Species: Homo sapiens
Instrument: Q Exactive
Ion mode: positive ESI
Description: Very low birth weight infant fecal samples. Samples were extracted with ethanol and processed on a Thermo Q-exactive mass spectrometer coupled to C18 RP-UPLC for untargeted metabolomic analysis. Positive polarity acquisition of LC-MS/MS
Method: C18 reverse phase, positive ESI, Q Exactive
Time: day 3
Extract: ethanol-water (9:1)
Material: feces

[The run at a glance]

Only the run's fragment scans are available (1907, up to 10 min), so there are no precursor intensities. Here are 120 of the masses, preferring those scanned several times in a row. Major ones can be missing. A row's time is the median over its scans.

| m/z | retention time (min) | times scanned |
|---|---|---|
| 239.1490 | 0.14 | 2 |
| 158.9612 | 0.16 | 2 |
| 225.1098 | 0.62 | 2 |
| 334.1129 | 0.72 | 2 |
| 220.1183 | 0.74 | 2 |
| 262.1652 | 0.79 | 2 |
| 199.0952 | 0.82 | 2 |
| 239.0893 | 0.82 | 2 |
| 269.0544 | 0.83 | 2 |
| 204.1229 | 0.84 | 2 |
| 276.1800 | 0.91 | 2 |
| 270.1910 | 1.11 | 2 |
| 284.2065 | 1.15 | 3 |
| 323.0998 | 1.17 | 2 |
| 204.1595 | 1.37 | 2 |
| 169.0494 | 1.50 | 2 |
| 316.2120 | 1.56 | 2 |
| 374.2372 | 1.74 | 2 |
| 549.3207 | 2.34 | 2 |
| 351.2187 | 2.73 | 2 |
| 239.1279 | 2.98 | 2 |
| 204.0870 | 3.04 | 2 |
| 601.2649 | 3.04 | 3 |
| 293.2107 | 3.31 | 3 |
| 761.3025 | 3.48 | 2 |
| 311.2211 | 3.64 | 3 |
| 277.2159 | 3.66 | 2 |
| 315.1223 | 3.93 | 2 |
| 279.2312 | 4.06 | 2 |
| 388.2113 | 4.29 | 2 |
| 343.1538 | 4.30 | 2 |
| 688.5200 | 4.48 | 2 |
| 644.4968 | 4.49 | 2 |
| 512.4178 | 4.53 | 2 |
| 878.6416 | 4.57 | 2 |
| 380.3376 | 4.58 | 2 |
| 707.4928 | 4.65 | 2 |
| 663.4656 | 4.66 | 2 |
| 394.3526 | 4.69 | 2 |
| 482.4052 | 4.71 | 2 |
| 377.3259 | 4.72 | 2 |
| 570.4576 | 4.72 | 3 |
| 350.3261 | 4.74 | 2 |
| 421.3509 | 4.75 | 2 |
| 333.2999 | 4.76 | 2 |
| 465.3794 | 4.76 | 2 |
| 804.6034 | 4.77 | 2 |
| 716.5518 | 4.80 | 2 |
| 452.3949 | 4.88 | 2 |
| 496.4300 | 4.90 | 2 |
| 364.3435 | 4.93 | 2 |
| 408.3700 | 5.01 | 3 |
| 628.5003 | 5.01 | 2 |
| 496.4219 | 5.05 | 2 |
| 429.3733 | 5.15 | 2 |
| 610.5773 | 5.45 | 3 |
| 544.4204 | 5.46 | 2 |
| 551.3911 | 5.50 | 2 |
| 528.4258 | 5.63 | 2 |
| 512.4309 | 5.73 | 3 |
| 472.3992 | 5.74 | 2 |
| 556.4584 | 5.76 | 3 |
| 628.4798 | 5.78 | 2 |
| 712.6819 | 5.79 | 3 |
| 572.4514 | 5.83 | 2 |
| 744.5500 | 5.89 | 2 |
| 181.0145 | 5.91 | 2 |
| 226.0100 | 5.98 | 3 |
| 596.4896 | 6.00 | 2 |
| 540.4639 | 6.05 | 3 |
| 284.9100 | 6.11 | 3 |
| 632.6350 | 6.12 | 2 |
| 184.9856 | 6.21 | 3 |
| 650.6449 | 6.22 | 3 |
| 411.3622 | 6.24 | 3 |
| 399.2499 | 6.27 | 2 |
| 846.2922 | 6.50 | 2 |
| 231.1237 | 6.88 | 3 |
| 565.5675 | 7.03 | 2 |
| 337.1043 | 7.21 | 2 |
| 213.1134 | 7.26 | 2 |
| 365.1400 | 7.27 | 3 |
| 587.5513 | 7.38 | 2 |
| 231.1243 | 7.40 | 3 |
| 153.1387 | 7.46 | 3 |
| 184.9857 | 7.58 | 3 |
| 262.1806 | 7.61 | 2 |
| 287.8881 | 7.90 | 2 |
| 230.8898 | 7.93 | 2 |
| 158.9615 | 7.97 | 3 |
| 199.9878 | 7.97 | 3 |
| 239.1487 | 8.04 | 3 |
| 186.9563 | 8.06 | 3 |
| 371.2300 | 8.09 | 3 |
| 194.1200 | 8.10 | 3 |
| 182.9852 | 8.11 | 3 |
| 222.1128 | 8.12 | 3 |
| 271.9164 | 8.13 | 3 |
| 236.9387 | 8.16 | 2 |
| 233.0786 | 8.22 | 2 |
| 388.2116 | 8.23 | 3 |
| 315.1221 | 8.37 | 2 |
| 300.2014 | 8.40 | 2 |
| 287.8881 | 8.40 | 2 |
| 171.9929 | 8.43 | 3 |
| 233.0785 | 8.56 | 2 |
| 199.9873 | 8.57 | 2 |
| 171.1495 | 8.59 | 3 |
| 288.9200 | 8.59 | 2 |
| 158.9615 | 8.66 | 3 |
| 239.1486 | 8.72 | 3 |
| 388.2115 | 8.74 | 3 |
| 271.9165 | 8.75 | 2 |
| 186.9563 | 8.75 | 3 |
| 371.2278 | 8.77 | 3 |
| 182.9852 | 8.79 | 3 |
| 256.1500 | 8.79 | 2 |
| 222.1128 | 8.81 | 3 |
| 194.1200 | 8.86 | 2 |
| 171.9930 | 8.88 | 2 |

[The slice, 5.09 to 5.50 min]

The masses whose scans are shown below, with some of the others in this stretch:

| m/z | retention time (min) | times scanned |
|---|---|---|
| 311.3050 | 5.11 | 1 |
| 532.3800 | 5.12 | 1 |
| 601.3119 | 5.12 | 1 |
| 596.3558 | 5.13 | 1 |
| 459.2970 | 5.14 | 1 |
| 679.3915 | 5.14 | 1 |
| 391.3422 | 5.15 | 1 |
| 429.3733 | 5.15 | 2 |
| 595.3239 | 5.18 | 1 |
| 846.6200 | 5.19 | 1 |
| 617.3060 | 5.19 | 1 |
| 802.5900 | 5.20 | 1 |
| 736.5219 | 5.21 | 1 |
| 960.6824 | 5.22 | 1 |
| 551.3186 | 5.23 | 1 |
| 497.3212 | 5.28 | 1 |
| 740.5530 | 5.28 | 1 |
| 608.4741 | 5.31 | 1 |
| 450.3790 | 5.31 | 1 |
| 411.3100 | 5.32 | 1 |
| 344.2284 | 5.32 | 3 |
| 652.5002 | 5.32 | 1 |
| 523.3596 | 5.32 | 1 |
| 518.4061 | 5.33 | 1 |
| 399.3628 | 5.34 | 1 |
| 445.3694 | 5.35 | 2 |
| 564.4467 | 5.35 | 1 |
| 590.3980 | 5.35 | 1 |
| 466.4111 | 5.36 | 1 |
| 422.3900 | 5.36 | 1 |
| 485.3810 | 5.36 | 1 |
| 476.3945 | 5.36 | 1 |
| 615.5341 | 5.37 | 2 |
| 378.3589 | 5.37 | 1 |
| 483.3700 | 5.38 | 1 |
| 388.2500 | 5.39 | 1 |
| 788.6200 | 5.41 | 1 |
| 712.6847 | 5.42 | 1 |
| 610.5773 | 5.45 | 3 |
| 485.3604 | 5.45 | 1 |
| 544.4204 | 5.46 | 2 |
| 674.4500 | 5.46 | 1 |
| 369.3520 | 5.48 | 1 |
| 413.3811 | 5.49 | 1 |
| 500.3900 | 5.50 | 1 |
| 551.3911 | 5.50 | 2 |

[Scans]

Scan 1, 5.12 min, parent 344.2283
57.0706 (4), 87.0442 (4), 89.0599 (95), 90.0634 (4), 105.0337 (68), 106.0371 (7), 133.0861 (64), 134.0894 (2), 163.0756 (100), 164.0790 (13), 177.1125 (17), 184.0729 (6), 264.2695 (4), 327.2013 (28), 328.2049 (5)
Likely heptaethylene glycol, OCCOCCOCCOCCOCCOCCOCCO (C14H30O8, [M+NH4]+). Confidence 0.89. Likely class: Organooxygen compounds.
Peak formulas, by exact mass: 327.2013 = C14H31O8+; 177.1125 = C8H17O4+ from *CCOCCOCCOCCO; 163.0756 = C10H11O2+; 133.0861 = C6H13O3+ from *CCOCCOCCO; 105.0337 = C7H5O+; 89.0599 = C4H9O2+ from *CCOCCO
Ranked candidates for C14H30O8 [M+NH4]+: heptaethylene glycol, OCCOCCOCCOCCOCCOCCOCCO (89%); not listed (11%)

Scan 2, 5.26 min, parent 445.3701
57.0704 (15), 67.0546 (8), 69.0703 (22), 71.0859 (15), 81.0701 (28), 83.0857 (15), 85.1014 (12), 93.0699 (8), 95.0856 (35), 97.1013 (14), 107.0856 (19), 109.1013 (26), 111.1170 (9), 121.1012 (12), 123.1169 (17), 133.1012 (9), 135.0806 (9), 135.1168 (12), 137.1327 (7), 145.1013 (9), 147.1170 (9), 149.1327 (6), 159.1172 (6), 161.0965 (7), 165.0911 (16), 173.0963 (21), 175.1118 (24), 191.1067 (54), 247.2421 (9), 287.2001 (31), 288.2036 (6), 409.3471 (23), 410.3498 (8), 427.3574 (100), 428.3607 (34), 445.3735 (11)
Ion C29H49O3+, likely [M+H]+ of C29H48O3; structure open. Confidence 0.97. Likely class: Steroids and steroid derivatives.
Peak formulas, by exact mass: 427.3574 = C29H47O2+; 409.3471 = C29H45O+; 287.2001 = C19H27O2+; 247.2421 = C18H31+; 191.1067 = C12H15O2+; 175.1118 = C12H15O+; 173.0963 = C12H13O+; 165.0911 = C10H13O2+; 161.0965 = C11H13O+; 159.1172 = C12H15+; 149.1327 = C11H17+; 147.1170 = C11H15+; 145.1013 = C11H13+; 137.1327 = C10H17+; 135.1168 = C10H15+; 135.0806 = C9H11O+; 133.1012 = C10H13+; 123.1169 = C9H15+; 121.1012 = C9H13+; 111.1170 = C8H15+; 109.1013 = C8H13+; 107.0856 = C8H11+; 97.1013 = C7H13+; 95.0856 = C7H11+; 93.0699 = C7H9+; 85.1014 = C6H13+; 83.0857 = C6H11+; 81.0701 = C6H9+; 71.0859 = C5H11+; 69.0703 = C5H9+; 67.0546 = C5H7+; 57.0704 = C4H9+

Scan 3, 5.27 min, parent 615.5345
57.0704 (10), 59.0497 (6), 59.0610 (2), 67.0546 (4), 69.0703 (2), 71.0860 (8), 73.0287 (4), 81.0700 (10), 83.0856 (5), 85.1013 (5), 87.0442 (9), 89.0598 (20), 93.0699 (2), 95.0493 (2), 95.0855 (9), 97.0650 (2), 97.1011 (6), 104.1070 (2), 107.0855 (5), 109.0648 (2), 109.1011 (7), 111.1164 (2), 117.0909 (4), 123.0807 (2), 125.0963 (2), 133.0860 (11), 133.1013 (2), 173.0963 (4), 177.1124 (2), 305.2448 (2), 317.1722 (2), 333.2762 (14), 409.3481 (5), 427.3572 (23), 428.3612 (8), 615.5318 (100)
Ion C38H72NaO4+, likely [M+Na]+ of C38H72O4; structure open. A better scan would help confirm this. Confidence 0.84.
Peak formulas, by exact mass: 615.5318 = C38H72NaO4+ (precursor); 427.3572 = C27H48NaO2+; 333.2762 = C20H38NaO2+; 305.2448 = C18H34NaO2+; 173.0963 = C12H13O+; 133.1013 = C10H13+; 125.0963 = C8H13O+; 123.0807 = C8H11O+; 117.0909 = C6H13O2+; 111.1164 = C8H15+; 109.1011 = C8H13+; 109.0648 = C7H9O+; 107.0855 = C8H11+; 97.1011 = C7H13+; 97.0650 = C6H9O+; 95.0855 = C7H11+; 95.0493 = C6H7O+; 93.0699 = C7H9+; 87.0442 = C4H7O2+; 85.1013 = C6H13+; 83.0856 = C6H11+; 81.0700 = C6H9+; 73.0287 = C3H5O2+; 71.0860 = C5H11+; 69.0703 = C5H9+; 67.0546 = C5H7+; 59.0497 = C3H7O+; 57.0704 = C4H9+

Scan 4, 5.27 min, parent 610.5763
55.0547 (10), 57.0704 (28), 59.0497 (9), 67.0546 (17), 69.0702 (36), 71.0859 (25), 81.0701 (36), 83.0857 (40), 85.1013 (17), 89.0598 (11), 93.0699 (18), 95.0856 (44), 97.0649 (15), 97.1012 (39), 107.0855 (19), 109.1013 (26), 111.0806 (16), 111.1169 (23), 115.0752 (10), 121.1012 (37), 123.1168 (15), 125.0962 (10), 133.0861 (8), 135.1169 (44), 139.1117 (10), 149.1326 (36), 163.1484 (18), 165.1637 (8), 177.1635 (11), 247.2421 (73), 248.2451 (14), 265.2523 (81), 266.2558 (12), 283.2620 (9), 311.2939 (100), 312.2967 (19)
Comes out with scan 3, and the two masses fit one molecule, C38H72O4, as [M+Na]+ there and [M+NH4]+ here. Tentatively 2-[(Z)-octadec-9-enoyl]oxyethyl octadecanoate, CCCCCCCCC=CCCCCCCCC(=O)OCCOC(=O)CCCCCCCCCCCCCCCCC or a related isomer (C38H72O4, [M+NH4]+). Confidence 0.52. Likely class: Fatty Acyls.
Peak formulas, by exact mass: 311.2939 = C20H39O2+; 283.2620 = C18H35O2+; 265.2523 = C18H33O+; 247.2421 = C18H31+; 177.1635 = C13H21+; 165.1637 = C12H21+; 163.1484 = C12H19+; 149.1326 = C11H17+; 139.1117 = C9H15O+; 135.1169 = C10H15+; 125.0962 = C8H13O+; 123.1168 = C9H15+; 121.1012 = C9H13+; 115.0752 = C6H11O2+; 111.1169 = C8H15+; 111.0806 = C7H11O+; 109.1013 = C8H13+; 107.0855 = C8H11+; 97.1012 = C7H13+; 97.0649 = C6H9O+; 95.0856 = C7H11+; 93.0699 = C7H9+; 85.1013 = C6H13+; 83.0857 = C6H11+; 81.0701 = C6H9+; 71.0859 = C5H11+; 69.0702 = C5H9+; 67.0546 = C5H7+; 59.0497 = C3H7O+; 57.0704 = C4H9+; 55.0547 = C4H7+

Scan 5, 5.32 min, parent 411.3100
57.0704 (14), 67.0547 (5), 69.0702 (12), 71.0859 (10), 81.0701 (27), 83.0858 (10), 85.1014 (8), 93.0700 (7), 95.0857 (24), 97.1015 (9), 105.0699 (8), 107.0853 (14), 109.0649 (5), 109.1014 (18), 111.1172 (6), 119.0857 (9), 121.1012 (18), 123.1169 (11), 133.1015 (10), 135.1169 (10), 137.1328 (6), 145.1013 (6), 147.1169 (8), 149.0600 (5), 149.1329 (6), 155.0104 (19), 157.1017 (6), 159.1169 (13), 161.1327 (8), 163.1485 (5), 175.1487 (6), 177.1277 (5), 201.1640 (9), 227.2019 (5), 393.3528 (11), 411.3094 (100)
Best ion formula, uncertain: C24H43O5+. Confidence 0.80.
Peak formulas, by exact mass: 411.3094 = C24H43O5+ (precursor); 227.2019 = C14H27O2+; 201.1640 = C15H21+; 177.1277 = C12H17O+; 175.1487 = C13H19+; 163.1485 = C12H19+; 161.1327 = C12H17+; 159.1169 = C12H15+; 157.1017 = C12H13+; 149.1329 = C11H17+; 149.0600 = C9H9O2+; 147.1169 = C11H15+; 145.1013 = C11H13+; 137.1328 = C10H17+; 135.1169 = C10H15+; 133.1015 = C10H13+; 123.1169 = C9H15+; 121.1012 = C9H13+; 119.0857 = C9H11+; 111.1172 = C8H15+; 109.1014 = C8H13+; 109.0649 = C7H9O+; 107.0853 = C8H11+; 105.0699 = C8H9+; 97.1015 = C7H13+; 95.0857 = C7H11+; 93.0700 = C7H9+; 85.1014 = C6H13+; 83.0858 = C6H11+; 81.0701 = C6H9+; 71.0859 = C5H11+; 69.0702 = C5H9+; 67.0547 = C5H7+; 57.0704 = C4H9+
Ranked candidates for C24H42O5 [M+H]+: CC(CCC(=O)O)C1CCCC2C(O)CC3CC(O)CCC3(C)C2CCC1(C)O (14%); CC(C(=O)O)C1CCC(C)(CCC2(C)C(C)CCC3C(C)(C)CCCC32O)OO1 (11%); not listed (75%)

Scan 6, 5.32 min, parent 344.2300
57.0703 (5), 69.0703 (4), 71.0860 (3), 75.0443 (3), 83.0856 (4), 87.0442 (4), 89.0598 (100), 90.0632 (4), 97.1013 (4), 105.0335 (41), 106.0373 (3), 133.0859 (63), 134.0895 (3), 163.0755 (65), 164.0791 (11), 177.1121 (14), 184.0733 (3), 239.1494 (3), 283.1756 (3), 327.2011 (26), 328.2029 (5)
Likely heptaethylene glycol, OCCOCCOCCOCCOCCOCCOCCO (C14H30O8, [M+NH4]+). Confidence 0.88. Likely class: Organooxygen compounds.
Peak formulas, by exact mass: 327.2011 = C14H31O8+; 177.1121 = C8H17O4+ from *CCOCCOCCOCCO; 163.0755 = C10H11O2+; 133.0859 = C6H13O3+ from *CCOCCOCCO; 105.0335 = C7H5O+; 97.1013 = C7H13+; 89.0598 = C4H9O2+ from *CCOCCO; 87.0442 = C4H7O2+; 57.0703 = C4H9+
Ranked candidates for C14H30O8 [M+NH4]+: heptaethylene glycol, OCCOCCOCCOCCOCCOCCOCCO (88%); not listed (12%)

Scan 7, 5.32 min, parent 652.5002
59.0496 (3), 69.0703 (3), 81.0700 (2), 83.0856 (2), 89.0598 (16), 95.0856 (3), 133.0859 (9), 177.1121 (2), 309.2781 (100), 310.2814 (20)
Tentatively CCCCCCCCC=CCCCCCCCC(=O)OCCOCCOCCOCCOCCOCCOCCOCCO or a related isomer (C34H66O10, [M+NH4]+). Confidence 0.59. Likely class: Fatty Acyls.
Peak formulas, by exact mass: 309.2781 = C20H37O2+

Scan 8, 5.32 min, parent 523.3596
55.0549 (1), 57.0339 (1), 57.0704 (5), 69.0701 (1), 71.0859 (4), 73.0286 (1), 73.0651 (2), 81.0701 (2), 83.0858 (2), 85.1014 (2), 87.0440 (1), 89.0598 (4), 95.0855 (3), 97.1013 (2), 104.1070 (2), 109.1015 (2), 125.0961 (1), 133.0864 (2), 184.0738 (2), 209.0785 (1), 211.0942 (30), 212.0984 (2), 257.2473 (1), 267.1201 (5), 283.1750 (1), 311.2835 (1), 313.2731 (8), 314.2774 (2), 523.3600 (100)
Best ion formula, uncertain: C28H52NaO7+.
Peak formulas, by exact mass: 523.3600 = C28H52NaO7+ (precursor); 313.2731 = C19H37O3+; 267.1201 = C12H20NaO5+; 211.0942 = C9H16NaO4+; 209.0785 = C9H14NaO4+; 109.1015 = C8H13+; 97.1013 = C7H13+; 95.0855 = C7H11+; 85.1014 = C6H13+; 83.0858 = C6H11+; 81.0701 = C6H9+; 73.0651 = C4H9O+; 71.0859 = C5H11+; 69.0701 = C5H9+; 57.0704 = C4H9+

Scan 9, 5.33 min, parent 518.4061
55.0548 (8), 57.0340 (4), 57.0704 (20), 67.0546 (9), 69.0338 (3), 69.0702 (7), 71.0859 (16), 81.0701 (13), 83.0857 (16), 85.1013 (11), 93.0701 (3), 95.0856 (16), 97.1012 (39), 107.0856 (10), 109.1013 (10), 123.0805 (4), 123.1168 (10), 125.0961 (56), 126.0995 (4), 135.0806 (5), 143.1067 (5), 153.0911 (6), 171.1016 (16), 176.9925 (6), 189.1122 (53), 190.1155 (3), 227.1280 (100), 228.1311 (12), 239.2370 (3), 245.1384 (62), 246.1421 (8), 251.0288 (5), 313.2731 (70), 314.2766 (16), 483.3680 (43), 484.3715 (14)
Best ion formula, uncertain: C28H56NO7+.
Peak formulas, by exact mass: 483.3680 = C28H51O6+; 313.2731 = C19H37O3+; 245.1384 = C12H21O5+; 227.1280 = C12H19O4+; 189.1122 = C9H17O4+; 171.1016 = C9H15O3+; 153.0911 = C9H13O2+; 143.1067 = C8H15O2+; 135.0806 = C9H11O+; 125.0961 = C8H13O+; 123.1168 = C9H15+; 123.0805 = C8H11O+; 109.1013 = C8H13+; 107.0856 = C8H11+; 97.1012 = C7H13+; 95.0856 = C7H11+; 85.1013 = C6H13+; 83.0857 = C6H11+; 81.0701 = C6H9+; 71.0859 = C5H11+; 69.0702 = C5H9+; 67.0546 = C5H7+; 57.0704 = C4H9+; 57.0340 = C3H5O+; 55.0548 = C4H7+

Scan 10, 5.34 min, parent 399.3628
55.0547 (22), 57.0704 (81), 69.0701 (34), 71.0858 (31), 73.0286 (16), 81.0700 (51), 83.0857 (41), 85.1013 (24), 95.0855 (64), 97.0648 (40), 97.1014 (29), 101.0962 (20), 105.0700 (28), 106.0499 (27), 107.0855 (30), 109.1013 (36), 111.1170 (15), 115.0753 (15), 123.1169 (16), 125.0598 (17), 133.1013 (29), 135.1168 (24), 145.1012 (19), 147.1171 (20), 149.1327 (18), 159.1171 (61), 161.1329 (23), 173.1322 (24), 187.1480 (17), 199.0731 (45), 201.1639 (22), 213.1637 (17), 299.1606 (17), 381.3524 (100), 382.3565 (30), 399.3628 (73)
Composition C28H47O+; not identified further. Confidence 1.00. Likely class: Steroids and steroid derivatives.
Peak formulas, by exact mass: 399.3628 = C28H47O+ (precursor); 381.3524 = C28H45+; 213.1637 = C16H21+; 201.1639 = C15H21+; 187.1480 = C14H19+; 173.1322 = C13H17+; 161.1329 = C12H17+; 159.1171 = C12H15+; 149.1327 = C11H17+; 147.1171 = C11H15+; 145.1012 = C11H13+; 135.1168 = C10H15+; 133.1013 = C10H13+; 123.1169 = C9H15+; 111.1170 = C8H15+; 109.1013 = C8H13+; 107.0855 = C8H11+; 105.0700 = C8H9+; 101.0962 = C6H13O+; 97.1014 = C7H13+; 97.0648 = C6H9O+; 95.0855 = C7H11+; 85.1013 = C6H13+; 83.0857 = C6H11+; 81.0700 = C6H9+; 71.0858 = C5H11+; 69.0701 = C5H9+; 57.0704 = C4H9+; 55.0547 = C4H7+

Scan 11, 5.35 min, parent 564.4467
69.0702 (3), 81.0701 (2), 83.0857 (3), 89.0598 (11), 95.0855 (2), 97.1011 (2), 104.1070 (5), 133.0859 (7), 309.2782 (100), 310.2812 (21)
Tentatively CCCCCCCCC=CCCCCCCCC(=O)OCCOCCOCCOCCOCCOCCO or a related isomer (C30H58O8, [M+NH4]+). Confidence 0.68. Likely class: Fatty Acyls.
Peak formulas, by exact mass: 309.2782 = C20H37O2+

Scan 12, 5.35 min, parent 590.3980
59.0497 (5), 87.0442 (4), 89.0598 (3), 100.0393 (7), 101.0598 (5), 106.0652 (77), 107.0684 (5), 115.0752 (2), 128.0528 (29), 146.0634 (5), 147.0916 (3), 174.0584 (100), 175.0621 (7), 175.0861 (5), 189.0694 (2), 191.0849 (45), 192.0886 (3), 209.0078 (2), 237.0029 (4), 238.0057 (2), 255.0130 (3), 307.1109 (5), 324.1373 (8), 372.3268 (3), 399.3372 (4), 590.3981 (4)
Ion C33H56N3O4S+, likely [M+H]+ of C33H55N3O4S; structure open. Confidence 0.92. Likely class: Carboxylic acids and derivatives.
Peak formulas, by exact mass: 590.3981 = C33H56N3O4S+ (precursor); 175.0861 = C10H11N2O+; 174.0584 = C7H12NO2S+; 146.0634 = C6H12NOS+; 128.0528 = C6H10NS+; 106.0652 = C7H8N+; 101.0598 = C5H9O2+; 100.0393 = C4H6NO2+; 87.0442 = C4H7O2+; 59.0497 = C3H7O+
Ranked candidates for C33H55N3O4S [M+H]+: CCCCCCCCCCCCCCCCCC(=O)NC(C(=O)NCC1NC(C(=O)O)C(C)(C)S1)c1ccccc1 (in silico) (22%); not listed (78%)

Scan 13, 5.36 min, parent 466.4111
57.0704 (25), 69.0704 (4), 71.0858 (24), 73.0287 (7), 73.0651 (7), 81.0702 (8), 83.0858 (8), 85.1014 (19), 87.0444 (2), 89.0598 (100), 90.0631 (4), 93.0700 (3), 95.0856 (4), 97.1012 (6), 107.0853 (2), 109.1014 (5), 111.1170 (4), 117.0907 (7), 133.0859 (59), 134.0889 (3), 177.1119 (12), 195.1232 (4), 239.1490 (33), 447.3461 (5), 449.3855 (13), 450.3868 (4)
Tentatively CCCCCCCCCCCCCCCOCCOCCOCCOCCOCCO or a related isomer (C25H52O6, [M+NH4]+). Confidence 0.54. Likely class: Organooxygen compounds.
Peak formulas, by exact mass: 449.3855 = C25H53O6+; 239.1490 = C10H23O6+; 117.0907 = C6H13O2+; 109.1014 = C8H13+; 97.1012 = C7H13+; 85.1014 = C6H13+; 83.0858 = C6H11+; 81.0702 = C6H9+; 73.0651 = C4H9O+; 73.0287 = C3H5O2+; 71.0858 = C5H11+; 57.0704 = C4H9+

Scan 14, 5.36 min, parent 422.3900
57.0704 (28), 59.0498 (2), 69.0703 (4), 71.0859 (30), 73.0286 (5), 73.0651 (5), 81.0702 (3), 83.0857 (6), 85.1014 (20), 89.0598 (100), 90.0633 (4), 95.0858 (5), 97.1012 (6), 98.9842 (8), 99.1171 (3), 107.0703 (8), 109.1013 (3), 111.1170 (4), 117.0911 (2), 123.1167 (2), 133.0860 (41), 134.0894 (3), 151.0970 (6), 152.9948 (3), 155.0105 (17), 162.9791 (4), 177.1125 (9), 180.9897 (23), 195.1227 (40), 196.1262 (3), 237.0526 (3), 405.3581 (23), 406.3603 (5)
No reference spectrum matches. No formula scored well. Small ions: 107.0703 C4H11O3+, 97.1012 C7H13+, 89.0598 C4H9O2+, 85.1014 C6H13+, 83.0857 C6H11+, 71.0859 C5H11+, 57.0704 C4H9+.

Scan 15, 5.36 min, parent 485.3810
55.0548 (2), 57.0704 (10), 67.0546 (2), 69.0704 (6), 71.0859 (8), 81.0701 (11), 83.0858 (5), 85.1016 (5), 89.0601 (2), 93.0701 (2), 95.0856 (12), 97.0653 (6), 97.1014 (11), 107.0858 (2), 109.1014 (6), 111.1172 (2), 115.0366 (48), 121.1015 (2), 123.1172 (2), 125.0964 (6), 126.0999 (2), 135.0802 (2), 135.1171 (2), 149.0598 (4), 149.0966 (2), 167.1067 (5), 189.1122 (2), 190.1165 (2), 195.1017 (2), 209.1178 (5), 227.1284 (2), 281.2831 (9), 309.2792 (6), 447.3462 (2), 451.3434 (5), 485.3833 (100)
Best ion formula, uncertain: C26H54NaO6+. Another ion of the same compound would help confirm this. Confidence 0.67.
Peak formulas, by exact mass: 485.3833 = C26H54NaO6+ (precursor); 281.2831 = C19H37O+; 189.1122 = C9H17O4+; 167.1067 = C10H15O2+; 125.0964 = C8H13O+; 121.1015 = C9H13+; 115.0366 = C3H8NaO3+; 109.1014 = C8H13+; 107.0858 = C8H11+; 97.1014 = C7H13+; 97.0653 = C6H9O+; 95.0856 = C7H11+; 85.1016 = C6H13+; 83.0858 = C6H11+; 81.0701 = C6H9+; 71.0859 = C5H11+; 69.0704 = C5H9+; 67.0546 = C5H7+; 57.0704 = C4H9+

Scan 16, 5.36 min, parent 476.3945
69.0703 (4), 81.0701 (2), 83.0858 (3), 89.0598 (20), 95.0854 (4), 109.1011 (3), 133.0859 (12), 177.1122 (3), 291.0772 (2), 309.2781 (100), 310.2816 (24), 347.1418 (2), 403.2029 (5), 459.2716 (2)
Composition C26H54NO6+; not identified further. Some main peaks are unassigned, so the spectrum may be mixed.

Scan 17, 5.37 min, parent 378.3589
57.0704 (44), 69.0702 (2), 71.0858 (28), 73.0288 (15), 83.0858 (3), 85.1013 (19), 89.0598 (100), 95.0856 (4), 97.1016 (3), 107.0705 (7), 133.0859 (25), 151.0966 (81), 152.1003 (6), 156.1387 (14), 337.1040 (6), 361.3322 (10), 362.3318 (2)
Tentatively 2-[2-(2-pentadecoxyethoxy)ethoxy]ethanol, CCCCCCCCCCCCCCCOCCOCCOCCO or a related isomer (C21H44O4, [M+NH4]+). Confidence 0.70. Likely class: Organooxygen compounds.
Peak formulas, by exact mass: 361.3322 = C21H45O4+; 156.1387 = C9H18NO+; 151.0966 = C6H15O4+; 107.0705 = C4H11O3+; 85.1013 = C6H13+; 73.0288 = C3H5O2+; 71.0858 = C5H11+; 57.0704 = C4H9+

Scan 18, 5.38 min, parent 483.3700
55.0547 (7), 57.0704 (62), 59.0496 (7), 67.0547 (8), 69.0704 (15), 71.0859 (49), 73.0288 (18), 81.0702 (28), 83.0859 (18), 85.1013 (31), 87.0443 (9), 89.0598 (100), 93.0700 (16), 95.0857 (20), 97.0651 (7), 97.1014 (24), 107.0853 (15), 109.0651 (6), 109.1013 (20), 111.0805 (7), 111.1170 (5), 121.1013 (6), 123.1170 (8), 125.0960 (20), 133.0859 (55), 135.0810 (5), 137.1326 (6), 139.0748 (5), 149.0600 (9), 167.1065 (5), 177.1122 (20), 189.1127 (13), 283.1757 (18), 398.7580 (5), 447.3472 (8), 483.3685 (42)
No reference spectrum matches. Ranked ion formulas (unconfirmed): C28H51O6+, score 0.53. Top candidate: [M+H]+ of C28H50O6. Assuming C28H51O6+: fragment formulas: 447.3472 C28H47O4+, 189.1127 C9H17O4+, 167.1065 C10H15O2+, 149.0600 C9H9O2+, 139.0748 C8H11O2+, 137.1326 C10H17+, 135.0810 C9H11O+, 125.0960 C8H13O+, 123.1170 C9H15+, 121.1013 C9H13+, 111.1170 C8H15+, 111.0805 C7H11O+, 109.1013 C8H13+, 109.0651 C7H9O+, 107.0853 C8H11+, 97.1014 C7H13+, 97.0651 C6H9O+, 95.0857 C7H11+, 93.0700 C7H9+, 87.0443 C4H7O2+, 85.1013 C6H13+, 83.0859 C6H11+, 81.0702 C6H9+, 73.0288 C3H5O2+, 71.0859 C5H11+, 69.0704 C5H9+, 67.0547 C5H7+, 59.0496 C3H7O+, 57.0704 C4H9+, 55.0547 C4H7+.

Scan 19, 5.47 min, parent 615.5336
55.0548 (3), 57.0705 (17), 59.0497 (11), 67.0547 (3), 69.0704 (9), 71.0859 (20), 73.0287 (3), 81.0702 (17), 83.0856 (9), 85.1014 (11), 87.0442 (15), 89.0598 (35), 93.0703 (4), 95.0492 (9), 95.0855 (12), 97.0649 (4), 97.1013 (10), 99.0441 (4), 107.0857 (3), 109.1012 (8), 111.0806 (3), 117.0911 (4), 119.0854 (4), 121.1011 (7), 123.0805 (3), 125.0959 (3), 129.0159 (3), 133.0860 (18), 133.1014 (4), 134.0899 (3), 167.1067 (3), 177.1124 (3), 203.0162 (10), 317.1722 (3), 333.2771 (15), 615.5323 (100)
Appears at about the same time as scan 4, and together they fit one molecule, C38H72O4, as [M+NH4]+ there and [M+Na]+ here. Going by this scan only: Tentatively 11-[(Z)-octadec-9-enoyl]oxyicosanoic acid, CCCCCCCCC=CCCCCCCCC(=O)OC(CCCCCCCCC)CCCCCCCCCC(=O)O or a related isomer (C38H72O4, [M+Na]+). Confidence 0.51.
Peak formulas, by exact mass: 615.5323 = C38H72NaO4+ (precursor); 167.1067 = C10H15O2+; 133.1014 = C10H13+; 129.0159 = C3H6NaO4+; 125.0959 = C8H13O+; 123.0805 = C8H11O+; 121.1011 = C9H13+; 119.0854 = C9H11+; 117.0911 = C6H13O2+; 111.0806 = C7H11O+; 109.1012 = C8H13+; 107.0857 = C8H11+; 99.0441 = C5H7O2+; 97.1013 = C7H13+; 97.0649 = C6H9O+; 95.0855 = C7H11+; 95.0492 = C6H7O+; 93.0703 = C7H9+; 87.0442 = C4H7O2+; 85.1014 = C6H13+; 83.0856 = C6H11+; 81.0702 = C6H9+; 73.0287 = C3H5O2+; 71.0859 = C5H11+; 69.0704 = C5H9+; 67.0547 = C5H7+; 59.0497 = C3H7O+; 57.0705 = C4H9+; 55.0548 = C4H7+

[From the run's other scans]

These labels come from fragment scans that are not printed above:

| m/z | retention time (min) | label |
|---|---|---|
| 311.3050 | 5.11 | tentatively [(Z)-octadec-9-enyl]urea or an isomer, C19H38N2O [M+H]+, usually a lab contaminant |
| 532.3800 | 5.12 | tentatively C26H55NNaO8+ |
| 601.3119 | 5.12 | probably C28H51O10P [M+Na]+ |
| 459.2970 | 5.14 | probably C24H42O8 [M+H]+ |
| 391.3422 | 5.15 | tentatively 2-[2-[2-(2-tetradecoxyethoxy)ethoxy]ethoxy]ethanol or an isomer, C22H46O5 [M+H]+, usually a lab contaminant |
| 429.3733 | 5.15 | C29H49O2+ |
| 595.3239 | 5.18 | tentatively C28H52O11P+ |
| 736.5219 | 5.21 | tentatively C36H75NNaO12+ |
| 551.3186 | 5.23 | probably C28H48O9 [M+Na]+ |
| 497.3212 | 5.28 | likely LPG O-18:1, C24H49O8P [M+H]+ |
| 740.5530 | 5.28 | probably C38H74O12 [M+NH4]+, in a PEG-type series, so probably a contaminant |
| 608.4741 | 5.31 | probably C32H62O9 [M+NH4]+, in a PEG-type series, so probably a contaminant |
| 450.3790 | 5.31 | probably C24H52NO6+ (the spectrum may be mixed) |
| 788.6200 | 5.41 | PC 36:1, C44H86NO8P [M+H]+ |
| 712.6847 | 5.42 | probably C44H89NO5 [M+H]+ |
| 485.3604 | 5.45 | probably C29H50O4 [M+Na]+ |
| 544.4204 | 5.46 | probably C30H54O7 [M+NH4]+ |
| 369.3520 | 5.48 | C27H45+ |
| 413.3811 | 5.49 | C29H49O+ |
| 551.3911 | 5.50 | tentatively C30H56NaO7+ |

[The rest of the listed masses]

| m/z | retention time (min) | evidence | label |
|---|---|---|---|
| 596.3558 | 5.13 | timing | probably [M+NH4]+ of the molecule that gives 601.3119 (C28H51O10P) |
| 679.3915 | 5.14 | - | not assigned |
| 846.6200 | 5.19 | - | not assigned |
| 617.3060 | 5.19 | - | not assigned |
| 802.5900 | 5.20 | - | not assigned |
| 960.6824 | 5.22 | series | probably an ethoxylated polymer, in a series 44.026 Da apart in neutral mass |
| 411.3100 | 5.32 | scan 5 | tentatively C24H43O5+ |
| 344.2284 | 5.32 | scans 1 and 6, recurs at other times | likely heptaethylene glycol, C14H30O8 [M+NH4]+, usually a lab contaminant (perhaps background, or a peak's tail) |
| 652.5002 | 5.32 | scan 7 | tentatively CCCCCCCCC=CCCCCCCCC(=O)OCCOCCOCCOCCOCCOCCOCCOCCO or an isomer, C34H66O10 [M+NH4]+, usually a lab contaminant |
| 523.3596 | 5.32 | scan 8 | tentatively C28H52NaO7+ |
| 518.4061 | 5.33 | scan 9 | tentatively C28H56NO7+ |
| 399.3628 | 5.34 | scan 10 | C28H47O+ |
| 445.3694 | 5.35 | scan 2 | probably C29H48O3 [M+H]+ |
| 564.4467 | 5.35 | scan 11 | tentatively CCCCCCCCC=CCCCCCCCC(=O)OCCOCCOCCOCCOCCOCCO or an isomer, C30H58O8 [M+NH4]+, usually a lab contaminant |
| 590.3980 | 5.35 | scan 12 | probably C33H55N3O4S [M+H]+ |
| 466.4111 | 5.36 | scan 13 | tentatively CCCCCCCCCCCCCCCOCCOCCOCCOCCOCCO or an isomer, C25H52O6 [M+NH4]+, usually a lab contaminant |
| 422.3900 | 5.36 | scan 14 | not assigned |
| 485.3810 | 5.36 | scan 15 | tentatively C26H54NaO6+ |
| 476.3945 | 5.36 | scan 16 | probably C26H54NO6+ (the spectrum may be mixed) |
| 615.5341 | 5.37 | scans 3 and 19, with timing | tentatively 11-[(Z)-octadec-9-enoyl]oxyicosanoic acid or an isomer, C38H72O4 [M+Na]+, though it may just be [M+Na]+ of the molecule that gives 610.5773 (C38H72O4), usually a lab contaminant |
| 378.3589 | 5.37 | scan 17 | tentatively 2-[2-(2-pentadecoxyethoxy)ethoxy]ethanol or an isomer, C21H44O4 [M+NH4]+, usually a lab contaminant |
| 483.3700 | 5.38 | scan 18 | not assigned |
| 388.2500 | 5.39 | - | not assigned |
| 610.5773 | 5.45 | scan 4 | tentatively 2-[(Z)-octadec-9-enoyl]oxyethyl octadecanoate or an isomer, C38H72O4 [M+NH4]+, usually a lab contaminant |
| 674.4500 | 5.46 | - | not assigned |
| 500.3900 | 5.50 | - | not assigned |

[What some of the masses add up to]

- At 5.12 min, 2 masses probably come from one molecule, C28H51O10P: 601.3119 [M+Na]+ and 596.3558 [M+NH4]+.